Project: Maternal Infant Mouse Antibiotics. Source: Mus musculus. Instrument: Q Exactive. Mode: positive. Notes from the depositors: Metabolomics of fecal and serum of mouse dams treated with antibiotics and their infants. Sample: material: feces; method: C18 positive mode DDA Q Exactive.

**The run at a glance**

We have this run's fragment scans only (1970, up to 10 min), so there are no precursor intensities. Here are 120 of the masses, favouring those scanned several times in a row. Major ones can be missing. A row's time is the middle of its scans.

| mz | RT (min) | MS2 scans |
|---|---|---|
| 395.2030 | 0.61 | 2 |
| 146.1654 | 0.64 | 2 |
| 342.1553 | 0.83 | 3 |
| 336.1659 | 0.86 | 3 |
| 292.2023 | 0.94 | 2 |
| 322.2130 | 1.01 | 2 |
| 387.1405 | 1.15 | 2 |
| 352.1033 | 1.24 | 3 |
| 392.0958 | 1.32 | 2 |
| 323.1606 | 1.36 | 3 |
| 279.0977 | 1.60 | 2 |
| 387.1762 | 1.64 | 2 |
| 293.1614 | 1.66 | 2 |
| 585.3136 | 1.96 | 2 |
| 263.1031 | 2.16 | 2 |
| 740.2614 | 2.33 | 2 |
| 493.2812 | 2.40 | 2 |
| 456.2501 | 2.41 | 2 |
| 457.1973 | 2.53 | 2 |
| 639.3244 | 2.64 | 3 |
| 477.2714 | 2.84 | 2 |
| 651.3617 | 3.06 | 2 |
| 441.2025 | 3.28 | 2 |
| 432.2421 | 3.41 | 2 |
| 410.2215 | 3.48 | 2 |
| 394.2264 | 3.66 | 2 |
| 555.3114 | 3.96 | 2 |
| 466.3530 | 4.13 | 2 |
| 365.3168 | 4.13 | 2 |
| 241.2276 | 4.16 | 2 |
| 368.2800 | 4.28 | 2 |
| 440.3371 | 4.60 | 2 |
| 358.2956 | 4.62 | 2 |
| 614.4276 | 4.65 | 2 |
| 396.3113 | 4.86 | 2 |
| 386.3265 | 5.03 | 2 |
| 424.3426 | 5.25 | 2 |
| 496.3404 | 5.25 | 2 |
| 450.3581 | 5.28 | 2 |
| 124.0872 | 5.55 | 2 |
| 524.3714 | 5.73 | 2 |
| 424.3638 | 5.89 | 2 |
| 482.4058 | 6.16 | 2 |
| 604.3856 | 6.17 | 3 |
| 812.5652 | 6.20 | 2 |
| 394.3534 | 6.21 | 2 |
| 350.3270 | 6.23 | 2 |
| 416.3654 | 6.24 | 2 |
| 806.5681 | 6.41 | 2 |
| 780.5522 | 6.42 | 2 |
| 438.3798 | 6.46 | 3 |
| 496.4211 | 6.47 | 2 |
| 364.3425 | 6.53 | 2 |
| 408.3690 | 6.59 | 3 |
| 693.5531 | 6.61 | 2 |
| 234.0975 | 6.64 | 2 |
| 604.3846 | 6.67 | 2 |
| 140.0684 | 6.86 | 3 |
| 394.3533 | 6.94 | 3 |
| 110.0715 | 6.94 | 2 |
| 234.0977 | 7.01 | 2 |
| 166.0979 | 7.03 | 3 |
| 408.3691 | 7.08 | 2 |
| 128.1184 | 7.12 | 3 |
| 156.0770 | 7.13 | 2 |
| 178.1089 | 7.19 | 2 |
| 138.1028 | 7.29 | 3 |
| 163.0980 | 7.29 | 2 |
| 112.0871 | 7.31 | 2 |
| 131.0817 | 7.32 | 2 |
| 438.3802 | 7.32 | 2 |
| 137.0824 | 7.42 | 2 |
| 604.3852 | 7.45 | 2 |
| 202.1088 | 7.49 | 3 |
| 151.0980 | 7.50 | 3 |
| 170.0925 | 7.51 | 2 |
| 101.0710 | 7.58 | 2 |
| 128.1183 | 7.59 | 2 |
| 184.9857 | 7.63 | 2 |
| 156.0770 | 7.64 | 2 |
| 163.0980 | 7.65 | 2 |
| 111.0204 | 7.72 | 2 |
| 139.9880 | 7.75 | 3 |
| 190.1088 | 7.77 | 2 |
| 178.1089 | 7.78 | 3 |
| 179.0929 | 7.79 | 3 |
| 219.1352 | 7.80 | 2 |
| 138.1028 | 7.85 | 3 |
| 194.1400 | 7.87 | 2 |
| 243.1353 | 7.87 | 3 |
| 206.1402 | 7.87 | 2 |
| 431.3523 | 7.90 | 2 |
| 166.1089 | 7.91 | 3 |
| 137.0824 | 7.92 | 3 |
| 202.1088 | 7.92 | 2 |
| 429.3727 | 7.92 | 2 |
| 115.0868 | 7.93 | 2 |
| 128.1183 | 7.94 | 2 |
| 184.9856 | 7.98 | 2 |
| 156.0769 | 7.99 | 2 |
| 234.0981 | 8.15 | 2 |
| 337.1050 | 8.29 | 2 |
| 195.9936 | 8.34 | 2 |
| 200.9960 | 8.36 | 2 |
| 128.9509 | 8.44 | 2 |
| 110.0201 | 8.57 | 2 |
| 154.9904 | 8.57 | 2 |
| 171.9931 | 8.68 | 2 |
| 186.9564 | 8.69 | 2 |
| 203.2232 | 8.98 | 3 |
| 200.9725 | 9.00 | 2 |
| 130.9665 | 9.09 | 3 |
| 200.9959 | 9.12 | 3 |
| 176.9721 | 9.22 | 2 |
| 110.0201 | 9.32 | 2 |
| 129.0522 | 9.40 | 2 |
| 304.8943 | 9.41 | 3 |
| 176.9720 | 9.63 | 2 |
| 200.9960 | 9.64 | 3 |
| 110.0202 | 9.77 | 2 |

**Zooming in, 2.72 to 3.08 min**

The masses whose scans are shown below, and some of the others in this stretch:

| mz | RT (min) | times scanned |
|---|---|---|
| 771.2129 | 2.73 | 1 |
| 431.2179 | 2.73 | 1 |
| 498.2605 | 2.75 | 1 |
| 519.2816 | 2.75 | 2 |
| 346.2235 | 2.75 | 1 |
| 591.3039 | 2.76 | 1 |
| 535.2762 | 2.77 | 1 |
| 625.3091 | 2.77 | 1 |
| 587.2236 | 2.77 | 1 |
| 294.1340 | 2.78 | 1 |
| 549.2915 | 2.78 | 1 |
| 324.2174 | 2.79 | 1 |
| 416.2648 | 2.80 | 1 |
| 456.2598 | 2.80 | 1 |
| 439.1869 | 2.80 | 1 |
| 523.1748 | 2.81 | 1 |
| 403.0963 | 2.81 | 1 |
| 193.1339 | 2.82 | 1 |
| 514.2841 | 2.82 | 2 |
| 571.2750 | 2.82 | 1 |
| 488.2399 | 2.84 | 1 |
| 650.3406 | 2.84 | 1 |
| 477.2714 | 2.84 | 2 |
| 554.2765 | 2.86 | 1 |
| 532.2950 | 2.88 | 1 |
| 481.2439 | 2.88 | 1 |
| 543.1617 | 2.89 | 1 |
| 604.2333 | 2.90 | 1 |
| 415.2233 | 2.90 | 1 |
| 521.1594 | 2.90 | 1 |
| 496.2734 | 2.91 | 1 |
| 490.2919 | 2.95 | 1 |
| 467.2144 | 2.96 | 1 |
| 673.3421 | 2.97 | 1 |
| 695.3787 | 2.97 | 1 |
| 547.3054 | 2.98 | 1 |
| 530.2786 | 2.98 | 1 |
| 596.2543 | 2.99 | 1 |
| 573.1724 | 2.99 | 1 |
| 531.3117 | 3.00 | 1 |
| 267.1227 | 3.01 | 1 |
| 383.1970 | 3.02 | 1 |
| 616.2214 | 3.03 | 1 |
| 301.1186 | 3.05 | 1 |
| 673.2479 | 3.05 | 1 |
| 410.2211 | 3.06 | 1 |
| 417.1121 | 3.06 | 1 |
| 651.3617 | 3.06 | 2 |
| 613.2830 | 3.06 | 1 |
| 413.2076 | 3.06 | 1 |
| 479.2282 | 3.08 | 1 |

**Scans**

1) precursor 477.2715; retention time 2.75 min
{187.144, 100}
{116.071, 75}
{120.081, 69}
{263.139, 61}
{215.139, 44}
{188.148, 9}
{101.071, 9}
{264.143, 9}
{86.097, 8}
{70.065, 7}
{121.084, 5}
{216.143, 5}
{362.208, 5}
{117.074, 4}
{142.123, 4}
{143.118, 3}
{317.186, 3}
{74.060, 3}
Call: Likely formula C24H36N4O6 ([M+H]+, ion C24H37N4O6+). Likely class: Polypeptides.
Structure candidates for C24H36N4O6 [M+H]+, most likely first: 0.19 CCC(C)C(NC(=O)C(N)C(C)O)C(=O)NC(Cc1ccccc1)C(=O)N1CCCC1C(=O)O (in silico) | 0.03 CC(C)CC(NC(=O)C(N)C(C)O)C(=O)NC(Cc1ccccc1)C(=O)N1CCCC1C(=O)O (in silico) | 0.78 not listed
Fragment ions: 70.065 = C4H8N+ | 86.097 = C5H12N+ | 101.071 = C4H9N2O+ | 116.071 = C5H10NO2+ | 120.081 = C8H10N+ | 187.144 = C9H19N2O2+ | 215.139 = C10H19N2O3+ | 263.139 = C14H19N2O3+ | 362.208 = C19H28N3O4+

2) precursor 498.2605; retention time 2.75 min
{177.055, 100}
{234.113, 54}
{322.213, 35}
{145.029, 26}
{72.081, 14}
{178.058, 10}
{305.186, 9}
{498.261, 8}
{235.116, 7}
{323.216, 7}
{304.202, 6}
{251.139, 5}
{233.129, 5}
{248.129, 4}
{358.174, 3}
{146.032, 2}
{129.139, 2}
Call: C27H35N3O6, seen as [M+H]+. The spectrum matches Di-feruloyl-spermidine, COc1cc(C=CC(=O)NCCCCNCCCNC(=O)C=Cc2ccc(O)c(OC)c2)ccc1O (MSI level 2). Regioisomers cannot be ruled out by MS2.
Fragment ions: 145.029 = C9H5O2+ | 177.055 = C10H9O3+ feruloyl acylium | 234.113 = C13H16NO3+ from *CCCNC(=O)C=Cc1ccc(O)c(OC)c1 | 305.186 = C17H25N2O3+ | 322.213 = C17H28N3O3+ | 498.261 = C27H36N3O6+ precursor

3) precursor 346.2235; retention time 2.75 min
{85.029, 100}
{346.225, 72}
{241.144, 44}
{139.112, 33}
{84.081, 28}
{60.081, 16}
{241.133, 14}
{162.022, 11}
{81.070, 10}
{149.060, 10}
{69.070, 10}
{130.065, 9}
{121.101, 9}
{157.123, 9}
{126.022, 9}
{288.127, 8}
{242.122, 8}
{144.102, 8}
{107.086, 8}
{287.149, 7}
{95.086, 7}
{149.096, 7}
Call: CAR 10:1;O2, C17H31NO6, [M+H]+; acylcarnitine by its class-specific fragments.
Fragment ions: 60.081 = C3H10N+ | 69.070 = C5H9+ | 81.070 = C6H9+ | 84.081 = C5H10N+ | 85.029 = C4H5O2+ | 95.086 = C7H11+ | 107.086 = C8H11+ | 121.101 = C9H13+ | 130.065 = C9H8N+ | 139.112 = C9H15O+ | 144.102 = C7H14NO2+ | 149.060 = C9H9O2+ | 149.096 = C10H13O+ | 157.123 = C9H17O2+ | 241.144 = C13H21O4+ | 287.149 = C14H23O6+ (C3H9N lost) | 346.225 = C17H32NO6+ precursor

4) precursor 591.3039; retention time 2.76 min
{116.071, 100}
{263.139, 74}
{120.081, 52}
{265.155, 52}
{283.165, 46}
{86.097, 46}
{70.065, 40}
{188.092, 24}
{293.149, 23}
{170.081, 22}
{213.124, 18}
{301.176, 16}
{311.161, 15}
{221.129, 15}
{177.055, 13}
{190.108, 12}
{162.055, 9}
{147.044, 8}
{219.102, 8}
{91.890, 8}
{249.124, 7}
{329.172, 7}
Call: Ion formula probably C29H43N4O9+. This ion alone may not settle the call.
Fragment ions: 70.065 = C4H8N+ | 86.097 = C5H12N+ | 116.071 = C5H10NO2+ | 120.081 = C8H10N+ | 147.044 = C9H7O2+ | 162.055 = C9H8NO2+ | 170.081 = C8H12NO3+ | 177.055 = C10H9O3+ | 188.092 = C8H14NO4+ | 190.108 = C8H16NO4+ | 213.124 = C10H17N2O3+ | 219.102 = C13H15O3+ | 221.129 = C12H17N2O2+ | 249.124 = C13H17N2O3+ | 263.139 = C14H19N2O3+ | 265.155 = C14H21N2O3+ | 283.165 = C14H23N2O4+ | 293.149 = C15H21N2O4+ | 301.176 = C14H25N2O5+ | 311.161 = C15H23N2O5+ | 329.172 = C15H25N2O6+

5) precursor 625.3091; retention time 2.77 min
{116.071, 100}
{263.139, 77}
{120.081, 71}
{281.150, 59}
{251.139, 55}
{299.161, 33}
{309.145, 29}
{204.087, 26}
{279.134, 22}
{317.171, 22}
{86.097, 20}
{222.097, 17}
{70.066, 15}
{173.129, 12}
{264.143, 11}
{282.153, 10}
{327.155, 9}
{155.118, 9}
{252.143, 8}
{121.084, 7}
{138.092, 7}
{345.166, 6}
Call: Likely formula C29H44N4O11 ([M+H]+, ion C29H45N4O11+).
Structure candidates for C29H44N4O11 [M+H]+, most likely first: 0.07 CCC(C)C(NC(=O)C(CO)NCC(=O)C(O)C(O)C(O)CO)C(=O)NC(Cc1ccccc1)C(=O)N1CCCC1C(=O)O (in silico) | 0.05 CC(C)CC(NC(=O)C(CO)NCC(=O)C(O)C(O)C(O)CO)C(=O)NC(Cc1ccccc1)C(=O)N1CCCC1C(=O)O (in silico) | 0.88 not listed
Fragment ions: 70.066 = C4H8N+ | 86.097 = C5H12N+ | 116.071 = C5H10NO2+ | 120.081 = C8H10N+ | 138.092 = C8H12NO+ | 155.118 = C8H15N2O+ | 173.129 = C8H17N2O2+ | 204.087 = C8H14NO5+ | 222.097 = C8H16NO6+ | 251.139 = C13H19N2O3+ | 263.139 = C14H19N2O3+ | 279.134 = C14H19N2O4+ | 281.150 = C14H21N2O4+ | 299.161 = C14H23N2O5+ | 309.145 = C15H21N2O5+ | 317.171 = C14H25N2O6+ | 327.155 = C15H23N2O6+ | 345.166 = C15H25N2O7+

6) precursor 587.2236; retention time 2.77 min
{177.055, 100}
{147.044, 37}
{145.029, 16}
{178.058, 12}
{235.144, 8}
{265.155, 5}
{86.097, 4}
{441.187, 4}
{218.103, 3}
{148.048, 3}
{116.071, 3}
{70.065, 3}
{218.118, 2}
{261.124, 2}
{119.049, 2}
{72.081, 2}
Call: Likely formula C29H34N2O11 ([M+H]+, ion C29H35N2O11+).
Fragment ions: 86.097 = C5H12N+ | 145.029 = C9H5O2+ | 147.044 = C9H7O2+ | 177.055 = C10H9O3+ | 235.144 = C13H19N2O2+ | 265.155 = C14H21N2O3+

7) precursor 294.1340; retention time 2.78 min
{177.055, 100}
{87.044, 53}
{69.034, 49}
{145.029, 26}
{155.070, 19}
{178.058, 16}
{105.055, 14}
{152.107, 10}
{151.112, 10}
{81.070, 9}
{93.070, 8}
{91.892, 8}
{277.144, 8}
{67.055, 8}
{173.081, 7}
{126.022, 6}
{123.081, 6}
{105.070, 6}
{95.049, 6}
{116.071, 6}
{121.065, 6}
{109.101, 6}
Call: Composition C15H20NO5+; not identified further.
Fragment ions: 67.055 = C5H7+ | 69.034 = C4H5O+ | 81.070 = C6H9+ | 87.044 = C4H7O2+ | 93.070 = C7H9+ | 95.049 = C6H7O+ | 105.055 = C4H9O3+ | 105.070 = C8H9+ | 109.101 = C8H13+ | 116.071 = C5H10NO2+ | 121.065 = C8H9O+ | 123.081 = C8H11O+ | 145.029 = C9H5O2+ | 151.112 = C10H15O+ | 152.107 = C9H14NO+ | 155.070 = C8H11O3+ | 173.081 = C8H13O4+ | 177.055 = C10H9O3+

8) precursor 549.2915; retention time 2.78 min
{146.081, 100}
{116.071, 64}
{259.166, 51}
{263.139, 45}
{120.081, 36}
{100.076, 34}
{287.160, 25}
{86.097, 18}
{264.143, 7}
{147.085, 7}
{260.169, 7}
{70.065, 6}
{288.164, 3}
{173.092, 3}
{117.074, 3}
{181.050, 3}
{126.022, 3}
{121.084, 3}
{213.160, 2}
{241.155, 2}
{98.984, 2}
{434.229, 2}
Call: Composition C27H41N4O8+; not identified further. Likely class: Carboxylic acids and derivatives.
Fragment ions: 70.065 = C4H8N+ | 86.097 = C5H12N+ | 100.076 = C5H10NO+ | 116.071 = C5H10NO2+ | 120.081 = C8H10N+ | 146.081 = C6H12NO3+ | 259.166 = C12H23N2O4+ | 263.139 = C14H19N2O3+ | 287.160 = C13H23N2O5+

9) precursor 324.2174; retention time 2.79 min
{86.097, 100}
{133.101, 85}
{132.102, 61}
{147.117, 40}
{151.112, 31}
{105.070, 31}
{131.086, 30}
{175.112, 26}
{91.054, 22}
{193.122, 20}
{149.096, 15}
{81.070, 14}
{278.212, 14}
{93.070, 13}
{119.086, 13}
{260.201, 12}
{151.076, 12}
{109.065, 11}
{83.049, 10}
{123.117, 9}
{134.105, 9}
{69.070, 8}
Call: Composition C18H30NO4+; not identified further. Likely class: Carboxylic acids and derivatives.
Fragment ions: 69.070 = C5H9+ | 81.070 = C6H9+ | 83.049 = C5H7O+ | 86.097 = C5H12N+ | 91.054 = C7H7+ | 93.070 = C7H9+ | 105.070 = C8H9+ | 109.065 = C7H9O+ | 119.086 = C9H11+ | 123.117 = C9H15+ | 131.086 = C10H11+ | 132.102 = C6H14NO2+ | 133.101 = C10H13+ | 147.117 = C11H15+ | 149.096 = C10H13O+ | 151.076 = C9H11O2+ | 151.112 = C10H15O+ | 175.112 = C12H15O+ | 193.122 = C12H17O2+ | 260.201 = C17H26NO+ (CH2O2 + H2O lost) | 278.212 = C17H28NO2+ (CH2O2 lost)

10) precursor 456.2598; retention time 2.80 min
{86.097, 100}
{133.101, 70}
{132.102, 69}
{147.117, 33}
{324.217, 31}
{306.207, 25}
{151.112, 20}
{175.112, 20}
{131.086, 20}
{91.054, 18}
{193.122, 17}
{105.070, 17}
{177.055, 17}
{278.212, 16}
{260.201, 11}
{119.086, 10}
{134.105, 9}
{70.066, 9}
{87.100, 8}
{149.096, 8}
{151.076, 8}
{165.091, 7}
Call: Likely formula C23H37NO8 ([M+H]+, ion C23H38NO8+). Likely class: Carboxylic acids and derivatives.
Structure candidates for C23H37NO8 [M+H]+, most likely first: 0.15 CCC=CCC1C(=O)CCC1CC(=O)NC(C(=O)OC1OCC(O)C(O)C1O)C(C)CC (in silico) | 0.85 not listed
Fragment ions: 70.066 = C4H8N+ | 86.097 = C5H12N+ | 91.054 = C7H7+ | 105.070 = C8H9+ | 119.086 = C9H11+ | 131.086 = C10H11+ | 132.102 = C6H14NO2+ | 133.101 = C10H13+ | 147.117 = C11H15+ | 149.096 = C10H13O+ | 151.076 = C9H11O2+ | 151.112 = C10H15O+ | 165.091 = C10H13O2+ | 175.112 = C12H15O+ | 177.055 = C10H9O3+ | 193.122 = C12H17O2+ | 260.201 = C17H26NO+ | 278.212 = C17H28NO2+ | 306.207 = C18H28NO3+ | 324.217 = C18H30NO4+

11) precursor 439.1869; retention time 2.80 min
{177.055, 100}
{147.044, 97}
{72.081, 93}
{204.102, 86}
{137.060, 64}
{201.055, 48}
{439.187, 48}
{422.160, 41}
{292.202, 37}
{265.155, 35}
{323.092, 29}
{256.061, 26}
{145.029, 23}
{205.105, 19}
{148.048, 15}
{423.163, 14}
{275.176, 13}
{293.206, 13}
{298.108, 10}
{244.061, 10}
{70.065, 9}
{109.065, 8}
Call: Ion formula probably C24H27N2O6+.
Fragment ions: 70.065 = C4H8N+ | 72.081 = C4H10N+ | 109.065 = C7H9O+ | 137.060 = C8H9O2+ | 145.029 = C9H5O2+ | 147.044 = C9H7O2+ | 177.055 = C10H9O3+ | 201.055 = C12H9O3+ | 204.102 = C12H14NO2+ | 244.061 = C13H10NO4+ | 256.061 = C14H10NO4+ | 265.155 = C14H21N2O3+ | 275.176 = C16H23N2O2+ | 298.108 = C17H16NO4+ | 323.092 = C19H15O5+ | 422.160 = C24H24NO6+ (NH3 lost) | 439.187 = C24H27N2O6+ precursor

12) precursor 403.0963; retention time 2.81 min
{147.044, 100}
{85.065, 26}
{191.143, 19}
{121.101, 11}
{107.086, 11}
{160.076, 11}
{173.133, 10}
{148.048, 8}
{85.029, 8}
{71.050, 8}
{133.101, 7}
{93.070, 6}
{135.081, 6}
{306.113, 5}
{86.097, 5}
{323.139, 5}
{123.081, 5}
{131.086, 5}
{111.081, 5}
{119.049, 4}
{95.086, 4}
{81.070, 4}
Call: Candidate ion formulas, none certain: C19H19N2O6S+, score 0.80. If right, neutral C19H18N2O6S, [M+H]+. Under C19H19N2O6S+: fragments: 323.139 C19H19N2O3+, 306.113 C19H16NO3+, 160.076 C10H10NO+, 147.044 C9H7O2+, 135.081 C9H11O+, 133.101 C10H13+, 131.086 C10H11+, 123.081 C8H11O+, 121.101 C9H13+, 119.049 C8H7O+, 111.081 C7H11O+, 107.086 C8H11+, 95.086 C7H11+, 93.070 C7H9+, 86.097 C5H12N+, 85.065 C5H9O+, 85.029 C4H5O2+, 81.070 C6H9+, 71.050 C4H7O+.

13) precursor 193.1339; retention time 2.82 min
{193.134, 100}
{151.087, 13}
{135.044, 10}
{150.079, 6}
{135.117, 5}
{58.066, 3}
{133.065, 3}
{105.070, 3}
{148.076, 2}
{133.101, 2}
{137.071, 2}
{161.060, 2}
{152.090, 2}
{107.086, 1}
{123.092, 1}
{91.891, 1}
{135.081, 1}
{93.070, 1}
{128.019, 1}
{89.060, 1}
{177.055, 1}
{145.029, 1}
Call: Likely formula C11H16N2O ([M+H]+, ion C11H17N2O+).
Fragment ions: 58.066 = C3H8N+ | 93.070 = C7H9+ | 105.070 = C8H9+ (C3H8N2O lost) | 107.086 = C8H11+ (C3H6N2O lost) | 123.092 = C7H11N2+ (C4H6O lost) | 133.065 = C9H9O+ (C2H8N2 lost) | 133.101 = C10H13+ (CH4N2O lost) | 135.081 = C9H11O+ (C2H6N2 lost) | 135.117 = C10H15+ (CH2N2O lost) | 137.071 = C7H9N2O+ (C4H8 lost) | 148.076 = C9H10NO+ (C2H7N lost) | 150.079 = C8H10N2O+• | 151.087 = C8H11N2O+ (C3H6 lost) | 193.134 = C11H17N2O+ precursor

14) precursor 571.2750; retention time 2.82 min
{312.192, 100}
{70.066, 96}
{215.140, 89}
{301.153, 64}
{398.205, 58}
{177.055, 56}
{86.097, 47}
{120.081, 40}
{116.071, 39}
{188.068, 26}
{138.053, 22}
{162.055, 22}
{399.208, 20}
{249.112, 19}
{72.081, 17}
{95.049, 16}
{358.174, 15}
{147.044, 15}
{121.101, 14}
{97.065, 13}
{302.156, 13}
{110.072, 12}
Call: Likely formula C27H40N4O8 ([M+Na]+, ion C27H40N4NaO8+). Likely class: Carboxylic acids and derivatives. This ion alone may not settle the call.
Fragment ions: 70.066 = C4H8N+ | 72.081 = C4H10N+ | 86.097 = C5H12N+ | 95.049 = C6H7O+ | 97.065 = C6H9O+ | 110.072 = C5H8N3+ | 116.071 = C5H10NO2+ | 120.081 = C8H10N+ | 121.101 = C9H13+ | 138.053 = C5H9NNaO2+ | 147.044 = C9H7O2+ | 162.055 = C9H8NO2+ | 177.055 = C10H9O3+ | 188.068 = C9H11NNaO2+ | 215.140 = C10H19N2O3+ | 249.112 = C14H17O4+ | 301.153 = C15H22N2NaO3+ | 312.192 = C15H26N3O4+ | 358.174 = C17H25N3NaO4+ | 398.205 = C20H29N3NaO4+

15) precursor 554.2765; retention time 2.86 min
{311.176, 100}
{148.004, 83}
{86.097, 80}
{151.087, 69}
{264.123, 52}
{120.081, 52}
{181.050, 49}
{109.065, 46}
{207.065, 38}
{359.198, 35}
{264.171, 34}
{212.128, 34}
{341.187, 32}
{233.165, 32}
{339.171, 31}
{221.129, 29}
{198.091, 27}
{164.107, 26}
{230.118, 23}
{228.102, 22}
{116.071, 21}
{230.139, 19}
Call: Likely formula C26H45NO8S ([M+Na]+, ion C26H45NNaO8S+). This scan alone may not settle the call.
Structure candidates for C26H45NO8S [M+Na]+, most likely first: 0.04 CC(CC(O)C(=O)NCCS(=O)(=O)O)C1CC(O)C2C3C(O)CC4CC(O)CCC4(C)C3CCC12C | 0.04 CC(C(O)CC(=O)NCCS(=O)(=O)O)C1CCC2C3C(O)CC4CC(O)CCC4(C)C3CC(O)C12C (in silico) | 0.03 CC(CC(O)C(=O)NCCS(=O)(=O)O)C1C(O)CC2C3C(O)CC4CC(O)CCC4(C)C3CCC21C (in silico) | 0.89 not listed
Fragment ions: 86.097 = C5H12N+ | 109.065 = C7H9O+ | 116.071 = C5H10NO2+ | 120.081 = C8H10N+ | 164.107 = C10H14NO+ | 181.050 = C9H9O4+ | 198.091 = C13H12NO+ | 207.065 = C11H11O4+ | 212.128 = C11H18NO3+ | 228.102 = C14H14NO2+ | 230.139 = C11H20NO4+ | 264.123 = C14H18NO4+

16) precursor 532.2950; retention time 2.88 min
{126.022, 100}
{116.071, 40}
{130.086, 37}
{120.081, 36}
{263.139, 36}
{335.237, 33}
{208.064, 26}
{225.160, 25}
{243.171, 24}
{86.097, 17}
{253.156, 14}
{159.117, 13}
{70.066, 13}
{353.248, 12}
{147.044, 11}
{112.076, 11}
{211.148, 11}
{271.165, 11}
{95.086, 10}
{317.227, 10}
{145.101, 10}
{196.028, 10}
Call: Elutes with scan 15, and the two masses fit one molecule, C26H45NO8S, as [M+Na]+ there and [M+H]+ here. The ion is then C26H46NO8S+.
Structure candidates for C26H45NO8S [M+H]+, most likely first: 0.04 CC(CCC(=O)NCCS(=O)(=O)O)C1CCC2(O)C3C(O)CC4CC(O)CC(O)C4(C)C3CCC12C | 0.03 CC(CCC(=O)NCCS(=O)(=O)O)C1CCC2C3C(O)C(O)C4CC(O)CCC4(C)C3CC(O)C12C (in silico) | 0.03 CC(CCC(=O)NCCS(=O)(=O)O)C1C(O)CC2C3C(O)C(O)C4CC(O)CCC4(C)C3CCC21C (in silico) | 0.90 not listed
Fragment ions: 70.066 = C4H8N+ | 86.097 = C5H12N+ | 95.086 = C7H11+ | 112.076 = C6H10NO+ | 116.071 = C5H10NO2+ | 120.081 = C8H10N+ | 126.022 = C2H8NO3S+ | 130.086 = C6H12NO2+ | 145.101 = C11H13+ | 147.044 = C9H7O2+ | 159.117 = C12H15+ | 196.028 = C5H10NO5S+ | 208.064 = C7H14NO4S+ | 211.148 = C16H19+ | 317.227 = C24H29+ | 335.237 = C24H31O+ | 353.248 = C24H33O2+

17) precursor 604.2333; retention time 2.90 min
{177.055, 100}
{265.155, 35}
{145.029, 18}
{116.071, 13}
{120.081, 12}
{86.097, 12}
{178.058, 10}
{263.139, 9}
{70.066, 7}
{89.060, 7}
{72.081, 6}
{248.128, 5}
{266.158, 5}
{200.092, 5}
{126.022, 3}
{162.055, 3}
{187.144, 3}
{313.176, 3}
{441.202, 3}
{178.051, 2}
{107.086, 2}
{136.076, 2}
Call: Ion formula probably C29H38N3O9S+.
Fragment ions: 70.066 = C4H8N+ | 72.081 = C4H10N+ | 86.097 = C5H12N+ | 89.060 = C4H9O2+ | 116.071 = C5H10NO2+ | 120.081 = C8H10N+ | 145.029 = C9H5O2+ | 177.055 = C10H9O3+ | 200.092 = C9H14NO4+ | 248.128 = C14H18NO3+ | 263.139 = C14H19N2O3+ | 265.155 = C14H21N2O3+

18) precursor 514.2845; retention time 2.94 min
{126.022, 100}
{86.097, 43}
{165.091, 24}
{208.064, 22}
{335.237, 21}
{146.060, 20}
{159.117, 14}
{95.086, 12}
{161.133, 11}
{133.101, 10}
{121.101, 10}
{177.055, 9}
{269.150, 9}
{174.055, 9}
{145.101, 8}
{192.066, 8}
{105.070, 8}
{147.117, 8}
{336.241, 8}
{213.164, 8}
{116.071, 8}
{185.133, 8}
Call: Likely formula C26H43NO7S ([M+H]+, ion C26H44NO7S+). Likely class: Steroids and steroid derivatives.
Structure candidates for C26H43NO7S [M+H]+, most likely first: 0.11 7-oxo-taurodeoxycholate, CC(CCC(=O)NCCS(=O)(=O)O)C1CCC2C3C(=O)CC4CC(O)CCC4(C)C3CC(O)C12C | 0.06 CC(CCC(=O)NCCS(=O)(=O)O)C1CCC2C3C(=O)C(O)C4CC(O)CCC4(C)C3CCC12C (in silico) | 0.83 not listed
Fragment ions: 86.097 = C5H12N+ | 95.086 = C7H11+ | 105.070 = C8H9+ | 116.071 = C5H10NO2+ | 121.101 = C9H13+ | 126.022 = C2H8NO3S+ | 133.101 = C10H13+ | 145.101 = C11H13+ | 146.060 = C9H8NO+ | 147.117 = C11H15+ | 159.117 = C12H15+ | 161.133 = C12H17+ | 165.091 = C10H13O2+ | 174.055 = C10H8NO2+ | 177.055 = C10H9O3+ | 185.133 = C14H17+ | 192.066 = C10H10NO3+ | 208.064 = C7H14NO4S+ | 213.164 = C16H21+ | 335.237 = C24H31O+

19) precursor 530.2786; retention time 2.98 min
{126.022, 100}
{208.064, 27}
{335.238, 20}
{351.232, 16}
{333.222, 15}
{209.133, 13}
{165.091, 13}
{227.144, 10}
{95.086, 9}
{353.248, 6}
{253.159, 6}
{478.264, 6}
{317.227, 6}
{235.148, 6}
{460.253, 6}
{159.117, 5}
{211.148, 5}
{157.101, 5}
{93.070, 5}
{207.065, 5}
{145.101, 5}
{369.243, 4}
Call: Ion formula probably C26H44NO8S+. Likely class: Steroids and steroid derivatives.
Fragment ions: 93.070 = C7H9+ | 95.086 = C7H11+ | 126.022 = C2H8NO3S+ | 145.101 = C11H13+ | 157.101 = C12H13+ | 159.117 = C12H15+ | 165.091 = C10H13O2+ | 207.065 = C11H11O4+ | 208.064 = C7H14NO4S+ | 209.133 = C16H17+ | 211.148 = C16H19+ | 227.144 = C16H19O+ | 235.148 = C18H19+ | 253.159 = C18H21O+ | 317.227 = C24H29+ | 333.222 = C24H29O+ | 335.238 = C24H31O+ | 351.232 = C24H31O2+ | 353.248 = C24H33O2+ | 369.243 = C24H33O3+

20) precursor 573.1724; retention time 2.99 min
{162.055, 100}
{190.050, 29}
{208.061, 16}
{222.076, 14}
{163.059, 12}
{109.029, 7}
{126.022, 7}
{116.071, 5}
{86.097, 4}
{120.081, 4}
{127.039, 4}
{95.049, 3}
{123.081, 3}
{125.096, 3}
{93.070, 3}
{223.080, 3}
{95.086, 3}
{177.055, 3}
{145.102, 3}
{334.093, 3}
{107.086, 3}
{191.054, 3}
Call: By mass alone: 116.071 C5H10NO2+, 109.029 C6H5O2+.

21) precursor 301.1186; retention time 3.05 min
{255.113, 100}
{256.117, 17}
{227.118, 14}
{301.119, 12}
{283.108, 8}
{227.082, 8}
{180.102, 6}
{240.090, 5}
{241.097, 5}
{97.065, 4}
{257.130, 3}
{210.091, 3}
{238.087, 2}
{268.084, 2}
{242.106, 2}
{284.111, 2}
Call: Composition C16H17N2O4+; not identified further.
Fragment ions: 180.102 = C10H14NO2+ | 227.082 = C13H11N2O2+ (C3H6O2 lost) | 227.118 = C14H15N2O+ (C2H2O3 lost) | 241.097 = C14H13N2O2+ (C2H4O2 lost) | 255.113 = C15H15N2O2+ (CH2O2 lost) | 283.108 = C16H15N2O3+ (H2O lost) | 301.119 = C16H17N2O4+ precursor

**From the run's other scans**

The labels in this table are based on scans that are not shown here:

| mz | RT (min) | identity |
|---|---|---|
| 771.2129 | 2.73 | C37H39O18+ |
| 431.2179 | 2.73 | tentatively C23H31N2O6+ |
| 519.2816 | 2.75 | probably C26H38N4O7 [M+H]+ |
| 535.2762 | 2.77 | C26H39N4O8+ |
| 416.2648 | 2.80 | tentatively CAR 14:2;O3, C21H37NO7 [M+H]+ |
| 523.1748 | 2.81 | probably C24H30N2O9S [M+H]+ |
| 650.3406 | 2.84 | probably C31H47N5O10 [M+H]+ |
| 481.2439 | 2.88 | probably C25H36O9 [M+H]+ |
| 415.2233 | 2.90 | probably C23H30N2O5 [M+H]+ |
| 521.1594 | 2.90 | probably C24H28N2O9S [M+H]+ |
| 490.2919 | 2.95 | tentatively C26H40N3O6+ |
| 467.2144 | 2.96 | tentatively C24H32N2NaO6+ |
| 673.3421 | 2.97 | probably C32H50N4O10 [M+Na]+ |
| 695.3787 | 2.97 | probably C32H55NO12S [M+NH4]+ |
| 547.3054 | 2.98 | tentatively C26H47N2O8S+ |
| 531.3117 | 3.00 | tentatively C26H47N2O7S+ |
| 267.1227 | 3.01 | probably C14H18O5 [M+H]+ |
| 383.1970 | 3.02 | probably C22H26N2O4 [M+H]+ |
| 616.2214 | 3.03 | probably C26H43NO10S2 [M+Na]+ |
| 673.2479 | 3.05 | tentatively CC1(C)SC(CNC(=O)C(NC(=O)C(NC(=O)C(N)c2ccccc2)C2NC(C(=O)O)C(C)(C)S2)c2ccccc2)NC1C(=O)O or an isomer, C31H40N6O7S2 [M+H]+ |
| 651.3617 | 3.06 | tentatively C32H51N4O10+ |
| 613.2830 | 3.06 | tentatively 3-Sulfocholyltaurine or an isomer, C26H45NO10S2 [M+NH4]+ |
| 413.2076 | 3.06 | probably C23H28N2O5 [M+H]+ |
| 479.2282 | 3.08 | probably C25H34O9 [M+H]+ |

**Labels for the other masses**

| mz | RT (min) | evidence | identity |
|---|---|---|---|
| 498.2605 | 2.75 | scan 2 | putatively Di-feruloyl-spermidine, C27H35N3O6 [M+H]+ |
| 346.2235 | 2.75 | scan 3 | CAR 10:1;O2, C17H31NO6 [M+H]+ |
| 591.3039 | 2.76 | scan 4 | tentatively C29H43N4O9+ |
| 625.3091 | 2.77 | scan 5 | probably C29H44N4O11 [M+H]+ |
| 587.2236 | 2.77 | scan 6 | probably C29H34N2O11 [M+H]+ |
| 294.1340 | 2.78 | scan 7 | C15H20NO5+ |
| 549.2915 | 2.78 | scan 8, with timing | probably [M+H]+ of the molecule that gives 571.2750 (C27H40N4O8) |
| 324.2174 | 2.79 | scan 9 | C18H30NO4+ |
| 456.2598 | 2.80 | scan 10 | probably C23H37NO8 [M+H]+ |
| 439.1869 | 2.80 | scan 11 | tentatively C24H27N2O6+ |
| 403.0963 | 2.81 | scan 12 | unknown |
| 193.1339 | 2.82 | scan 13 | probably C11H16N2O [M+H]+ |
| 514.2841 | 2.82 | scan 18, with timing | probably [M+H-H2O]+ of the molecule that gives 532.2950 (C26H45NO8S) |
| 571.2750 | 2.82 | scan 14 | probably C27H40N4O8 [M+Na]+ |
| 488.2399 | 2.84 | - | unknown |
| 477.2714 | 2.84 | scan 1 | probably C24H36N4O6 [M+H]+ |
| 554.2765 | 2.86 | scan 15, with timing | probably [M+Na]+ of the molecule that gives 532.2950 (C26H45NO8S) |
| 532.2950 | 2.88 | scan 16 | probably C26H45NO8S [M+H]+ |
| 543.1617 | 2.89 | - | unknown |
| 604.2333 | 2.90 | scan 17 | tentatively C29H38N3O9S+ |
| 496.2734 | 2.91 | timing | probably [M+H-2H2O]+ of the molecule that gives 532.2950 (C26H45NO8S) |
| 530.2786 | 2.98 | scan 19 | tentatively C26H44NO8S+ |
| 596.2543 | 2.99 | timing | probably [M+H]+ of the molecule that gives 613.2830 (tentatively 3-Sulfocholyltaurine or an isomer) |
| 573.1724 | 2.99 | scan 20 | unknown |
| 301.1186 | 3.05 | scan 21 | C16H17N2O4+ |
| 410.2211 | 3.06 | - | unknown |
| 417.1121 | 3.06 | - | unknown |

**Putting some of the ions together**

- At 2.82 min, 2 masses probably come from one molecule, C27H40N4O8: 571.2750 [M+Na]+ and 549.2915 [M+H]+.
- At 2.88 min, 4 masses probably come from one molecule, C26H45NO8S: 532.2950 [M+H]+, 554.2765 [M+Na]+, 514.2841 [M+H-H2O]+ and 496.2734 [M+H-2H2O]+.
- At 3.06 min, 2 masses probably come from one molecule, tentatively 3-Sulfocholyltaurine or an isomer (C26H45NO10S2): 613.2830 [M+NH4]+ and 596.2543 [M+H]+.